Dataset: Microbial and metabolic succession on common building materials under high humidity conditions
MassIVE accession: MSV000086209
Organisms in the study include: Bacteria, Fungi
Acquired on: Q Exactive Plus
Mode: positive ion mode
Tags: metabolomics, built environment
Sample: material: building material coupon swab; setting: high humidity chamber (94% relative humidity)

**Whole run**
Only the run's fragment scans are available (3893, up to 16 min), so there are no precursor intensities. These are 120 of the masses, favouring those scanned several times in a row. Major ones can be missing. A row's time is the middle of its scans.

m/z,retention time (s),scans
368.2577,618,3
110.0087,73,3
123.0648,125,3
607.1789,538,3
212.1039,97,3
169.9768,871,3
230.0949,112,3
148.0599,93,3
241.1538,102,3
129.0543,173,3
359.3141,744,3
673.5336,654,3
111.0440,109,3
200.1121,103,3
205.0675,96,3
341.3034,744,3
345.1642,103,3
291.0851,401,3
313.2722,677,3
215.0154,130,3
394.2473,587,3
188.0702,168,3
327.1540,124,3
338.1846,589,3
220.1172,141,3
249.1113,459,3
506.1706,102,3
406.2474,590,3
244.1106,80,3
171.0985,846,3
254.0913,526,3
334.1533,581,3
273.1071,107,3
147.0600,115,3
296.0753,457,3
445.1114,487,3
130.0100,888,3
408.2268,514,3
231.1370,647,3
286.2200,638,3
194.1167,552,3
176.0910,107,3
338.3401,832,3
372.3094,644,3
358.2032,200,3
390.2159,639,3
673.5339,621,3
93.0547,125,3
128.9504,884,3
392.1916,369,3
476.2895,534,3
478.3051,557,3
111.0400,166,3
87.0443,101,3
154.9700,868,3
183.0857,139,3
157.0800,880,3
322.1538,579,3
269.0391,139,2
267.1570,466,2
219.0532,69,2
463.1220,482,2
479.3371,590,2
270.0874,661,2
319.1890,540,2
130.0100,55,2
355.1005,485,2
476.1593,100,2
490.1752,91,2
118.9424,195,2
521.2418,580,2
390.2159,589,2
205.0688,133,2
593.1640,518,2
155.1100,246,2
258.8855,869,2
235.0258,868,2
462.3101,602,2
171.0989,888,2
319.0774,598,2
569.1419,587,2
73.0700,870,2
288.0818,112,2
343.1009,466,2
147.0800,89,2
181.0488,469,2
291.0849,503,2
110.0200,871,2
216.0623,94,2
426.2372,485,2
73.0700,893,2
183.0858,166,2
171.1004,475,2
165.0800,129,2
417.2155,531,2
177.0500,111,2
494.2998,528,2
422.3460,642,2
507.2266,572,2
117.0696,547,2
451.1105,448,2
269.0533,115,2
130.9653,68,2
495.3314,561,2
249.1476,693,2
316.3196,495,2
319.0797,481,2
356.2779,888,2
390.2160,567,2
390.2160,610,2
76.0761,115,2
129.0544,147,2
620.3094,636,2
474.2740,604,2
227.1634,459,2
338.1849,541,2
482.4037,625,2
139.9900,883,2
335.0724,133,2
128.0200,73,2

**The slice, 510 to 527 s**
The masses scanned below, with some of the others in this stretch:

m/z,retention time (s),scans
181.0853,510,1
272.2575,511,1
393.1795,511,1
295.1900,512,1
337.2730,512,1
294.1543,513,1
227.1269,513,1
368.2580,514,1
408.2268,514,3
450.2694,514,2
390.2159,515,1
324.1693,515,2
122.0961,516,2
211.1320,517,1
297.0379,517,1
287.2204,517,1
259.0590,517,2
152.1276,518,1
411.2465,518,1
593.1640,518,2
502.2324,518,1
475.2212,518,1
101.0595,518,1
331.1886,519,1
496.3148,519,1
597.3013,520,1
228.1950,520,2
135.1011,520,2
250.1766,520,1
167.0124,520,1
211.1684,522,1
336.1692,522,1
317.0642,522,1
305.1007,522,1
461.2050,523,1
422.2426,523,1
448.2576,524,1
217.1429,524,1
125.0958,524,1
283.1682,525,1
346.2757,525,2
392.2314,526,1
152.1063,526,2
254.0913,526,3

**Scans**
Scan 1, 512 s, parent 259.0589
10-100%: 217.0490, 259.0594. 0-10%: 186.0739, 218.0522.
Likely formula C14H10O5 ([M+H]+, ion C14H11O5+). Confidence 0.95.
Chance of each structure for C14H10O5 [M+H]+: Cc1cc2cc(O)cc(O)c2c2oc(O)cc(=O)c12 18% | Alternariol, Cc1cc(O)cc2oc(=O)c3c(O)cc(O)cc3c12 3% | other 79%
Peak formulas, by exact mass: 217.0490 C12H9O4+ | 259.0594 C14H11O5+ precursor

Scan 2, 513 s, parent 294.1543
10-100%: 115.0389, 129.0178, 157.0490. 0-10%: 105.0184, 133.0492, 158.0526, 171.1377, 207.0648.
Likely Triethyl citrate, CCOC(=O)CC(O)(CC(=O)OCC)C(=O)OCC (C12H20O7, [M+NH4]+). Confidence 0.88. Likely class: Carboxylic acids and derivatives.
Chance of each structure for C12H20O7 [M+NH4]+: Triethyl citrate, CCOC(=O)CC(O)(CC(=O)OCC)C(=O)OCC 88% | other 12%
Peak formulas, by exact mass: 105.0184 C3H5O4+ | 115.0389 C5H7O3+ | 129.0178 C5H5O4+ | 133.0492 C5H9O4+ | 157.0490 C7H9O4+

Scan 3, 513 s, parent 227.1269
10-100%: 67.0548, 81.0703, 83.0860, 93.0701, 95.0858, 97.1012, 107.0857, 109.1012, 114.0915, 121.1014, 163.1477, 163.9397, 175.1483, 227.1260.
Best ion formula, uncertain: C12H19O4+. Confidence 0.64.
Peak formulas, by exact mass: 67.0548 C5H7+ | 81.0703 C6H9+ | 83.0860 C6H11+ | 93.0701 C7H9+ | 95.0858 C7H11+ | 97.1012 C7H13+ | 107.0857 C8H11+ | 109.1012 C8H13+ | 121.1014 C9H13+ | 227.1260 C12H19O4+ precursor

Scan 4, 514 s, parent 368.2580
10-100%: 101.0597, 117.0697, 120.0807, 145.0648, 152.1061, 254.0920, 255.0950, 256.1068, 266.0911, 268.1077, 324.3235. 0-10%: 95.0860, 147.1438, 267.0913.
Small ions: 120.0807 C8H10N+, 117.0697 C9H9+, 101.0597 C5H9O2+, 95.0860 C7H11+. Commonly read as 120.0807 (phenylalanine immonium), though other structures fit. No confident formula. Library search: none.

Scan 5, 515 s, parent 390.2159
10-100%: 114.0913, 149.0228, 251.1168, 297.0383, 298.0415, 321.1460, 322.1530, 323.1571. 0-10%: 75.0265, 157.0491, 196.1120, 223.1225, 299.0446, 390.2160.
Likely formula C24H27N3O2 ([M+H]+, ion C24H28N3O2+).

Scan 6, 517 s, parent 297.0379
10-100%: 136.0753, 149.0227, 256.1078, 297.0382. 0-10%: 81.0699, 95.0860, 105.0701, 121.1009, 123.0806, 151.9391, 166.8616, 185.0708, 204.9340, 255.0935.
Possibly a dimer of the ion at 149.0227. Small ions: 95.0860 C7H11+, 81.0699 C6H9+. No confident formula. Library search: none.

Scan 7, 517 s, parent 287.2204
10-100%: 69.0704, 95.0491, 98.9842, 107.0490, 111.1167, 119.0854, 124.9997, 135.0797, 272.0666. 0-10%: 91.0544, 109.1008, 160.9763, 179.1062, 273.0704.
Likely 2,2,4-Trimethyl-1,3-pentadienol diisobutyrate, CC(C)C(=O)OCC(C)(C)C(OC(=O)C(C)C)C(C)C (C16H30O4, [M+H]+). Confidence 0.79.
Chance of each structure for C16H30O4 [M+H]+: 2,2,4-Trimethyl-1,3-pentadienol diisobutyrate, CC(C)C(=O)OCC(C)(C)C(OC(=O)C(C)C)C(C)C 79% | other 21%
Peak formulas, by exact mass: 69.0704 C5H9+ | 91.0544 C7H7+ | 95.0491 C6H7O+ | 107.0490 C7H7O+ | 109.1008 C8H13+ | 111.1167 C8H15+ | 119.0854 C9H11+ | 135.0797 C9H11O+

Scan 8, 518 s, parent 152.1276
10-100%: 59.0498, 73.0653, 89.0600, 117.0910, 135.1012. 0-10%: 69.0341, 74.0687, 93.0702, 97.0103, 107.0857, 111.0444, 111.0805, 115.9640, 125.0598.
Tentatively 2-(2-Ethoxyethoxy)ethanol, CCOCCOCCO or a related isomer (C6H14O3, [M+NH4]+). Confidence 0.51. Likely class: Organooxygen compounds.
Chance of each structure for C6H14O3 [M+NH4]+: 2-(2-Ethoxyethoxy)ethanol, CCOCCOCCO 50% | other 50%
Peak formulas, by exact mass: 59.0498 C3H7O+ | 69.0341 C4H5O+ | 73.0653 C4H9O+ | 89.0600 C4H9O2+ | 117.0910 C6H13O2+ | 135.1012 C6H15O3+

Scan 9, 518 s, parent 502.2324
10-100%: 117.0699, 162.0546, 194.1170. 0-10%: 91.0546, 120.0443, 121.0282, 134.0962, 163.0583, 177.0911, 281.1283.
Composition C29H32N3O5+; not identified further. Another ion of the same compound would help confirm this. Confidence 0.90.
Peak formulas, by exact mass: 117.0699 C9H9+ | 120.0443 C7H6NO+ | 134.0962 C9H12N+ | 162.0546 C9H8NO2+ | 177.0911 C11H13O2+ | 194.1170 C11H16NO2+ | 281.1283 C17H17N2O2+

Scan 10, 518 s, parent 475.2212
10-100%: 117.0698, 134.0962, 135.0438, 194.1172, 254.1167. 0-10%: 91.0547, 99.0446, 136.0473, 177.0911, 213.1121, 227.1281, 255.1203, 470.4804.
Composition C28H31N2O5+; not identified further. Confidence 0.99. Likely class: Carboxylic acids and derivatives.
Peak formulas, by exact mass: 91.0547 C7H7+ | 117.0698 C9H9+ | 134.0962 C9H12N+ | 135.0438 C8H7O2+ | 177.0911 C11H13O2+ | 194.1172 C11H16NO2+ | 254.1167 C16H16NO2+

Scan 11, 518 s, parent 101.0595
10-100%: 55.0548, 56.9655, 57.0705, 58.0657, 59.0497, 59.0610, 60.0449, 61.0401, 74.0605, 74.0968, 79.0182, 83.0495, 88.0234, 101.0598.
Likely formula C5H8O2 ([M+H]+, ion C5H9O2+). Much of the strong signal is not assigned to this ion.

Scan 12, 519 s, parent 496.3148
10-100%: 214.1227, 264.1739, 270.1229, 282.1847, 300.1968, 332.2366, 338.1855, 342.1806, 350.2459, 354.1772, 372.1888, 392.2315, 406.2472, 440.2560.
Formula candidates: C29H42N3O4+ 0.21. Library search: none.

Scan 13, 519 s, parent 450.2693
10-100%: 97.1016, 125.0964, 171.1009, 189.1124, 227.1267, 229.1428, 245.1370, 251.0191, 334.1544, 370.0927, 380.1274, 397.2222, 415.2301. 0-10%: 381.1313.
Best ion formula, uncertain: C21H40NO9+.
Peak formulas, by exact mass: 97.1016 C7H13+ | 125.0964 C8H13O+ | 171.1009 C9H15O3+ | 189.1124 C9H17O4+ | 227.1267 C12H19O4+ | 229.1428 C12H21O4+ | 245.1370 C12H21O5+ | 397.2222 C21H33O7+ | 415.2301 C21H35O8+

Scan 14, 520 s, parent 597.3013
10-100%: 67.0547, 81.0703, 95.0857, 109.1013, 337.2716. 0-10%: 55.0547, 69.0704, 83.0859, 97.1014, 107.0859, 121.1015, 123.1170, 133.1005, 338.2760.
Likely the lipid LPI 18:2 (C27H49O12P, [M+H]+). Confidence 0.83.
Peak formulas, by exact mass: 55.0547 C4H7+ | 67.0547 C5H7+ | 69.0704 C5H9+ | 81.0703 C6H9+ | 83.0859 C6H11+ | 95.0857 C7H11+ | 97.1014 C7H13+ | 107.0859 C8H11+ | 109.1013 C8H13+ | 121.1015 C9H13+ | 123.1170 C9H15+ | 133.1005 C10H13+ | 337.2716 C21H37O3+

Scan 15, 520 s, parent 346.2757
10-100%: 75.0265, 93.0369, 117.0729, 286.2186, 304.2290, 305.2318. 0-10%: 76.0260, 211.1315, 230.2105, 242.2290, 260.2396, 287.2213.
Neutral losses: C3H6 to 304.2290. Formula candidates: C19H40NO2S+ 0.19. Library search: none.

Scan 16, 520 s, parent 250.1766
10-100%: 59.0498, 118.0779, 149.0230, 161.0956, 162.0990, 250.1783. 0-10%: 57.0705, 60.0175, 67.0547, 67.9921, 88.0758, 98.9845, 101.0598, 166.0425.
Composition C13H25NNaO2+; not identified further. Another ion of the same compound would help confirm this. Much of the strong signal is not assigned to this ion.

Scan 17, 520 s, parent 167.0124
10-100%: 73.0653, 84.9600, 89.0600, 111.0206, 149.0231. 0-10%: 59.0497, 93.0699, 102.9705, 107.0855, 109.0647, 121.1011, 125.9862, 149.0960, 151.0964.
Small ions: 59.0497 C3H7O+. No confident formula. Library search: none.

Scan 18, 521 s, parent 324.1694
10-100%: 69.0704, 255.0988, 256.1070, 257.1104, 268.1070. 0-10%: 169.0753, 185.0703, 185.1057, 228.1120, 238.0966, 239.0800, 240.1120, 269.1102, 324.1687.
Neutral formula C19H21N3O2 ([M+H]+); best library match neoechinulin A, SMILES C=CC(C)(C)c1[nH]c2ccccc2c1C=C1NC(=O)C(C)NC1=O. Could also be C=CC(C)(C)c1[nH]c2ccccc2c1Cc1[nH]c(=O)c(C)nc1O. (Carboxylic acids and derivatives).
Peak formulas, by exact mass: 69.0704 C5H9+ | 169.0753 C11H9N2+ | 185.0703 C11H9N2O+ | 228.1120 C13H14N3O+ | 238.0966 C14H12N3O+ | 239.0800 C14H11N2O2+ | 240.1120 C14H14N3O+ | 255.0988 C14H13N3O2+• | 256.1070 C14H14N3O2+ | 268.1070 C15H14N3O2+ | 324.1687 C19H22N3O2+ precursor

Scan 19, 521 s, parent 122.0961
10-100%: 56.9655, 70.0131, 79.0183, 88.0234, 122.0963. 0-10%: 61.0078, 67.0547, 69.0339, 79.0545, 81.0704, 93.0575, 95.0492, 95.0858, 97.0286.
Composition C8H12N+; not identified further. A better scan would help confirm this. Much of the strong signal is not assigned to this ion.

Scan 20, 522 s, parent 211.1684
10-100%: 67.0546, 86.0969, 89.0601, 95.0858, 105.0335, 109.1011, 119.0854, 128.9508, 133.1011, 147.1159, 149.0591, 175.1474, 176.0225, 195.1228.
Neutral losses: 2 H2O to 175.1474. Small ions: 109.1011 C8H13+, 95.0858 C7H11+, 89.0601 C4H9O2+, 67.0546 C5H7+. Commonly read as 89.0601 (polyethylene glycol unit), though other structures fit. No confident formula. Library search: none.

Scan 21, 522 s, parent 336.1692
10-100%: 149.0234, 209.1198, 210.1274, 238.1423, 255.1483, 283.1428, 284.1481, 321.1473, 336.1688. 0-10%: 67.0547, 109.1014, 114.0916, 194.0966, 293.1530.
Formula candidates: C20H22N3O2+ 0.78. Top candidate: [M+H]+ of C20H21N3O2. Under C20H22N3O2+: assigned ions: 283.1428 C17H19N2O2+, 255.1483 C16H19N2O+, 210.1274 C15H16N+, 194.0966 C14H12N+, 114.0916 C6H12NO+, 109.1014 C8H13+, 67.0547 C5H7+. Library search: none.

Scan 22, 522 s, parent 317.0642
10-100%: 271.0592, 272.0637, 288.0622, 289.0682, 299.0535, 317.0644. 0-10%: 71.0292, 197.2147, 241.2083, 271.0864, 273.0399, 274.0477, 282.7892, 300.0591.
Composition C16H13O7+; not identified further. Confidence 1.00.
Peak formulas, by exact mass: 271.0592 C15H11O5+ | 273.0399 C14H9O6+ | 288.0622 C15H12O6+• | 299.0535 C16H11O6+ | 317.0644 C16H13O7+ precursor

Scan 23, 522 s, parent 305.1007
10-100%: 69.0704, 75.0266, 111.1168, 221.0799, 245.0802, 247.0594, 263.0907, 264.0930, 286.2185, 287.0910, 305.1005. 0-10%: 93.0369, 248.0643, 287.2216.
Tentatively COc1cc(OC)c2c(O)c3c(cc2c1)OC(C)(O)CC3=O (C16H16O6, [M+H]+). Confidence 0.53.
Chance of each structure for C16H16O6 [M+H]+: COc1cc(OC)c2c(O)c3c(cc2c1)OC(C)(O)CC3=O 53% | other 47%
Peak formulas, by exact mass: 69.0704 C5H9+ | 221.0799 C12H13O4+ | 245.0802 C14H13O4+ | 247.0594 C13H11O5+ | 263.0907 C14H15O5+ | 287.0910 C16H15O5+ | 305.1005 C16H17O6+ precursor

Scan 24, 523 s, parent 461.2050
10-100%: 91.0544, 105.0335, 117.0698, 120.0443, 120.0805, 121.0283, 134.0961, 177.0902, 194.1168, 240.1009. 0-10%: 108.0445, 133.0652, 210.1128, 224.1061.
Composition C27H29N2O5+; not identified further. Confidence 0.94. Likely class: Carboxylic acids and derivatives.
Peak formulas, by exact mass: 91.0544 C7H7+ | 105.0335 C7H5O+ | 108.0445 C6H6NO+ | 117.0698 C9H9+ | 120.0443 C7H6NO+ | 120.0805 C8H10N+ | 121.0283 C7H5O2+ | 134.0961 C9H12N+ | 177.0902 C11H13O2+ | 194.1168 C11H16NO2+ | 240.1009 C15H14NO2+

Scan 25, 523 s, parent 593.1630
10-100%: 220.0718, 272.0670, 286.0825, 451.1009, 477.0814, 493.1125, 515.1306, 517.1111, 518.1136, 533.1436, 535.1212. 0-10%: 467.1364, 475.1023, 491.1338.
Tentatively aurasperone C, COc1cc(OC)c2c(O)c3c(c(-c4c(O)cc5cc6c(c(O)c5c4OC)C(=O)CC(C)(O)O6)c2c1)OC(C)(O)CC3=O or a related isomer (C31H28O12, [M+H]+). Confidence 0.52. Likely class: Naphthopyrans.
Chance of each structure for C31H28O12 [M+H]+: aurasperone C, COc1cc(OC)c2c(O)c3c(c(-c4c(O)cc5cc6c(c(O)c5c4OC)C(=O)CC(C)(O)O6)c2c1)OC(C)(O)CC3=O 35% | other 65%
Peak formulas, by exact mass: 220.0718 C12H12O4+• | 272.0670 C15H12O5+• | 286.0825 C16H14O5+• | 451.1009 C24H19O9+ | 475.1023 C26H19O9+ | 477.0814 C25H17O10+ | 491.1338 C27H23O9+ | 493.1125 C26H21O10+ | 515.1306 C29H23O9+ | 517.1111 C28H21O10+ | 533.1436 C29H25O10+ | 535.1212 C28H23O11+

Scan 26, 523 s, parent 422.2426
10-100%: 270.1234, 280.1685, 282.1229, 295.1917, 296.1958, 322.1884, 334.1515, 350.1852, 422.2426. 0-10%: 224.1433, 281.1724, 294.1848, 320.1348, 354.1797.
Likely formula C25H31N3O3 ([M+H]+, ion C25H32N3O3+). Confidence 0.95.
Peak formulas, by exact mass: 224.1433 C16H18N+ | 270.1234 C15H16N3O2+ | 280.1685 C19H22NO+ | 282.1229 C16H16N3O2+ | 294.1848 C20H24NO+ | 295.1917 C20H25NO+• | 350.1852 C21H24N3O2+ | 354.1797 C20H24N3O3+ | 422.2426 C25H32N3O3+ precursor

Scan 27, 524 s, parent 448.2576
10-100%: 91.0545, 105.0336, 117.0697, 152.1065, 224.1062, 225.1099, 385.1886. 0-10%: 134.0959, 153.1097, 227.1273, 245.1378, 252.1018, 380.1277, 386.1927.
Best ion formula, uncertain: C27H34N3O3+. Confidence 0.57.
Peak formulas, by exact mass: 91.0545 C7H7+ | 105.0336 C7H5O+ | 117.0697 C9H9+ | 134.0959 C9H12N+ | 152.1065 C9H14NO+ | 224.1062 C15H14NO+ | 385.1886 C25H25N2O2+

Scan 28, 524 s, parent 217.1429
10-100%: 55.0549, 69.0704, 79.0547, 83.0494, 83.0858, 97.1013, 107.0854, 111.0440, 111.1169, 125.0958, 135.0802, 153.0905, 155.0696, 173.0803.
Tentatively 10-Methoxy-10-oxodecanoic acid, COC(=O)CCCCCCCCC(=O)O or a related isomer (C11H20O4, [M+H]+). Confidence 0.51.
Peak formulas, by exact mass: 55.0549 C4H7+ | 69.0704 C5H9+ | 79.0547 C6H7+ | 83.0494 C5H7O+ | 83.0858 C6H11+ | 97.1013 C7H13+ | 107.0854 C8H11+ | 111.0440 C6H7O2+ | 111.1169 C8H15+ | 125.0958 C8H13O+ | 135.0802 C9H11O+ | 153.0905 C9H13O2+ | 155.0696 C8H11O3+ | 173.0803 C8H13O4+

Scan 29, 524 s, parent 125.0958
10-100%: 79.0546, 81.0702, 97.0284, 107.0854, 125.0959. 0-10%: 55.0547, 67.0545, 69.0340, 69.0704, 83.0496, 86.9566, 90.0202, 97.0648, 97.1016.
Composition C8H13O+; not identified further. May be an in-source fragment. Confidence 1.00.
Peak formulas, by exact mass: 55.0547 C4H7+ | 67.0545 C5H7+ | 69.0340 C4H5O+ | 69.0704 C5H9+ | 79.0546 C6H7+ | 81.0702 C6H9+ | 83.0496 C5H7O+ | 97.0648 C6H9O+ | 97.1016 C7H13+ | 107.0854 C8H11+ | 125.0959 C8H13O+ precursor

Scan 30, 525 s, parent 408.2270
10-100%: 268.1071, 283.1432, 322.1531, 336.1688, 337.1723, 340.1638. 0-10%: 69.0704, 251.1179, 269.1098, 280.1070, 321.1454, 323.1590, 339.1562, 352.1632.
Likely formula C24H29N3O3 ([M+H]+, ion C24H30N3O3+). Confidence 0.99.
Chance of each structure for C24H29N3O3 [M+H]+: Variecolorin M, C=CC(C)(C)c1[nH]c2c(CC=C(C)CO)cccc2c1C=C1NC(=O)C(C)NC1=O 9% | C=CC(C)(C)c1[nH]c2ccc(CC3OC3(C)C)cc2c1C=C1NC(=O)C(C)NC1=O 4% | variecolorin C, C=CC(C)(C)c1[nH]c2ccc(CC(O)C(=C)C)cc2c1C=C1NC(=O)C(C)NC1=O 4% | other 83%
Peak formulas, by exact mass: 69.0704 C5H9+ | 268.1071 C15H14N3O2+ | 280.1070 C16H14N3O2+ | 283.1432 C17H19N2O2+ | 322.1531 C19H20N3O2+ | 336.1688 C20H22N3O2+ | 340.1638 C19H22N3O3+ | 352.1632 C20H22N3O3+

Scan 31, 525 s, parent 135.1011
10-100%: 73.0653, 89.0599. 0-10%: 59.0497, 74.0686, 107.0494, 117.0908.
Likely 2-(2-Ethoxyethoxy)ethanol, CCOCCOCCO (C6H14O3, [M+H]+). Confidence 0.80. Likely class: Organooxygen compounds.
Chance of each structure for C6H14O3 [M+H]+: 2-(2-Ethoxyethoxy)ethanol, CCOCCOCCO 80% | other 20%
Peak formulas, by exact mass: 59.0497 C3H7O+ | 73.0653 C4H9O+ | 89.0599 C4H9O2+

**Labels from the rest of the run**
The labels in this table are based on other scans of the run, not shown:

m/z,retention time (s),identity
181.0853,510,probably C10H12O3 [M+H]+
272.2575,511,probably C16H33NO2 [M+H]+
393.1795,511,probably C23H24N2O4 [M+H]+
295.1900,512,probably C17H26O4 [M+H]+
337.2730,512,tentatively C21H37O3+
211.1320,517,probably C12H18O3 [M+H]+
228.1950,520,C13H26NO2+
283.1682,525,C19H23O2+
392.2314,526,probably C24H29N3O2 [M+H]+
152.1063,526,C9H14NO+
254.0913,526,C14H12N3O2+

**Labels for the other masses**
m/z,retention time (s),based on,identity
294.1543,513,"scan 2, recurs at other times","likely Triethyl citrate, C12H20O7 [M+NH4]+, usually a lab contaminant (perhaps background, or a peak's tail)"
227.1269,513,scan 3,tentatively C12H19O4+
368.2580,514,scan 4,unknown
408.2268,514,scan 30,probably C24H29N3O3 [M+H]+
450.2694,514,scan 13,tentatively C21H40NO9+
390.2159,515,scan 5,probably C24H27N3O2 [M+H]+
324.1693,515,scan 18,"putatively neoechinulin A or an isomer, C19H21N3O2 [M+H]+"
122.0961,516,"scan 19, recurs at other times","probably C8H12N+ (the spectrum may be mixed) (perhaps background, or a peak's tail)"
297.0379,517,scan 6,unknown
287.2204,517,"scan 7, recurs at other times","likely 2,2,4-Trimethyl-1,3-pentadienol diisobutyrate, C16H30O4 [M+H]+, usually a lab contaminant (perhaps background, or a peak's tail)"
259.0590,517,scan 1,probably C14H10O5 [M+H]+
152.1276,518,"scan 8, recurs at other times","tentatively 2-(2-Ethoxyethoxy)ethanol or an isomer, C6H14O3 [M+NH4]+, usually a lab contaminant (perhaps background, or a peak's tail)"
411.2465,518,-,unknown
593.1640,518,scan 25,"tentatively aurasperone C or an isomer, C31H28O12 [M+H]+"
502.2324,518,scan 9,probably C29H32N3O5+
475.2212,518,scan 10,C28H31N2O5+
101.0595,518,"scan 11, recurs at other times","probably C5H8O2 [M+H]+ (the spectrum may be mixed) (perhaps background, or a peak's tail)"
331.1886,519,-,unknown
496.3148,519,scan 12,unknown
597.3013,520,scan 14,"likely LPI 18:2, C27H49O12P [M+H]+"
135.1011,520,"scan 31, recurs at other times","likely 2-(2-Ethoxyethoxy)ethanol, C6H14O3 [M+H]+, usually a lab contaminant (perhaps background, or a peak's tail)"
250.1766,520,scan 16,probably C13H25NNaO2+ (the spectrum may be mixed)
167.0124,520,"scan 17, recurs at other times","unknown (perhaps background, or a peak's tail)"
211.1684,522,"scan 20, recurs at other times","unknown (perhaps background, or a peak's tail)"
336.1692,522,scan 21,unknown
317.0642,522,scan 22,C16H13O7+
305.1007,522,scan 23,"tentatively COc1cc(OC)c2c(O)c3c(cc2c1)OC(C)(O)CC3=O, C16H16O6 [M+H]+"
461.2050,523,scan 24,C27H29N2O5+
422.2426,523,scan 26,probably C25H31N3O3 [M+H]+
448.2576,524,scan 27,tentatively C27H34N3O3+
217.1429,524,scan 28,"tentatively 10-Methoxy-10-oxodecanoic acid or an isomer, C11H20O4 [M+H]+, usually a lab contaminant"
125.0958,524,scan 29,C8H13O+
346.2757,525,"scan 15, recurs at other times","unknown (perhaps background, or a peak's tail)"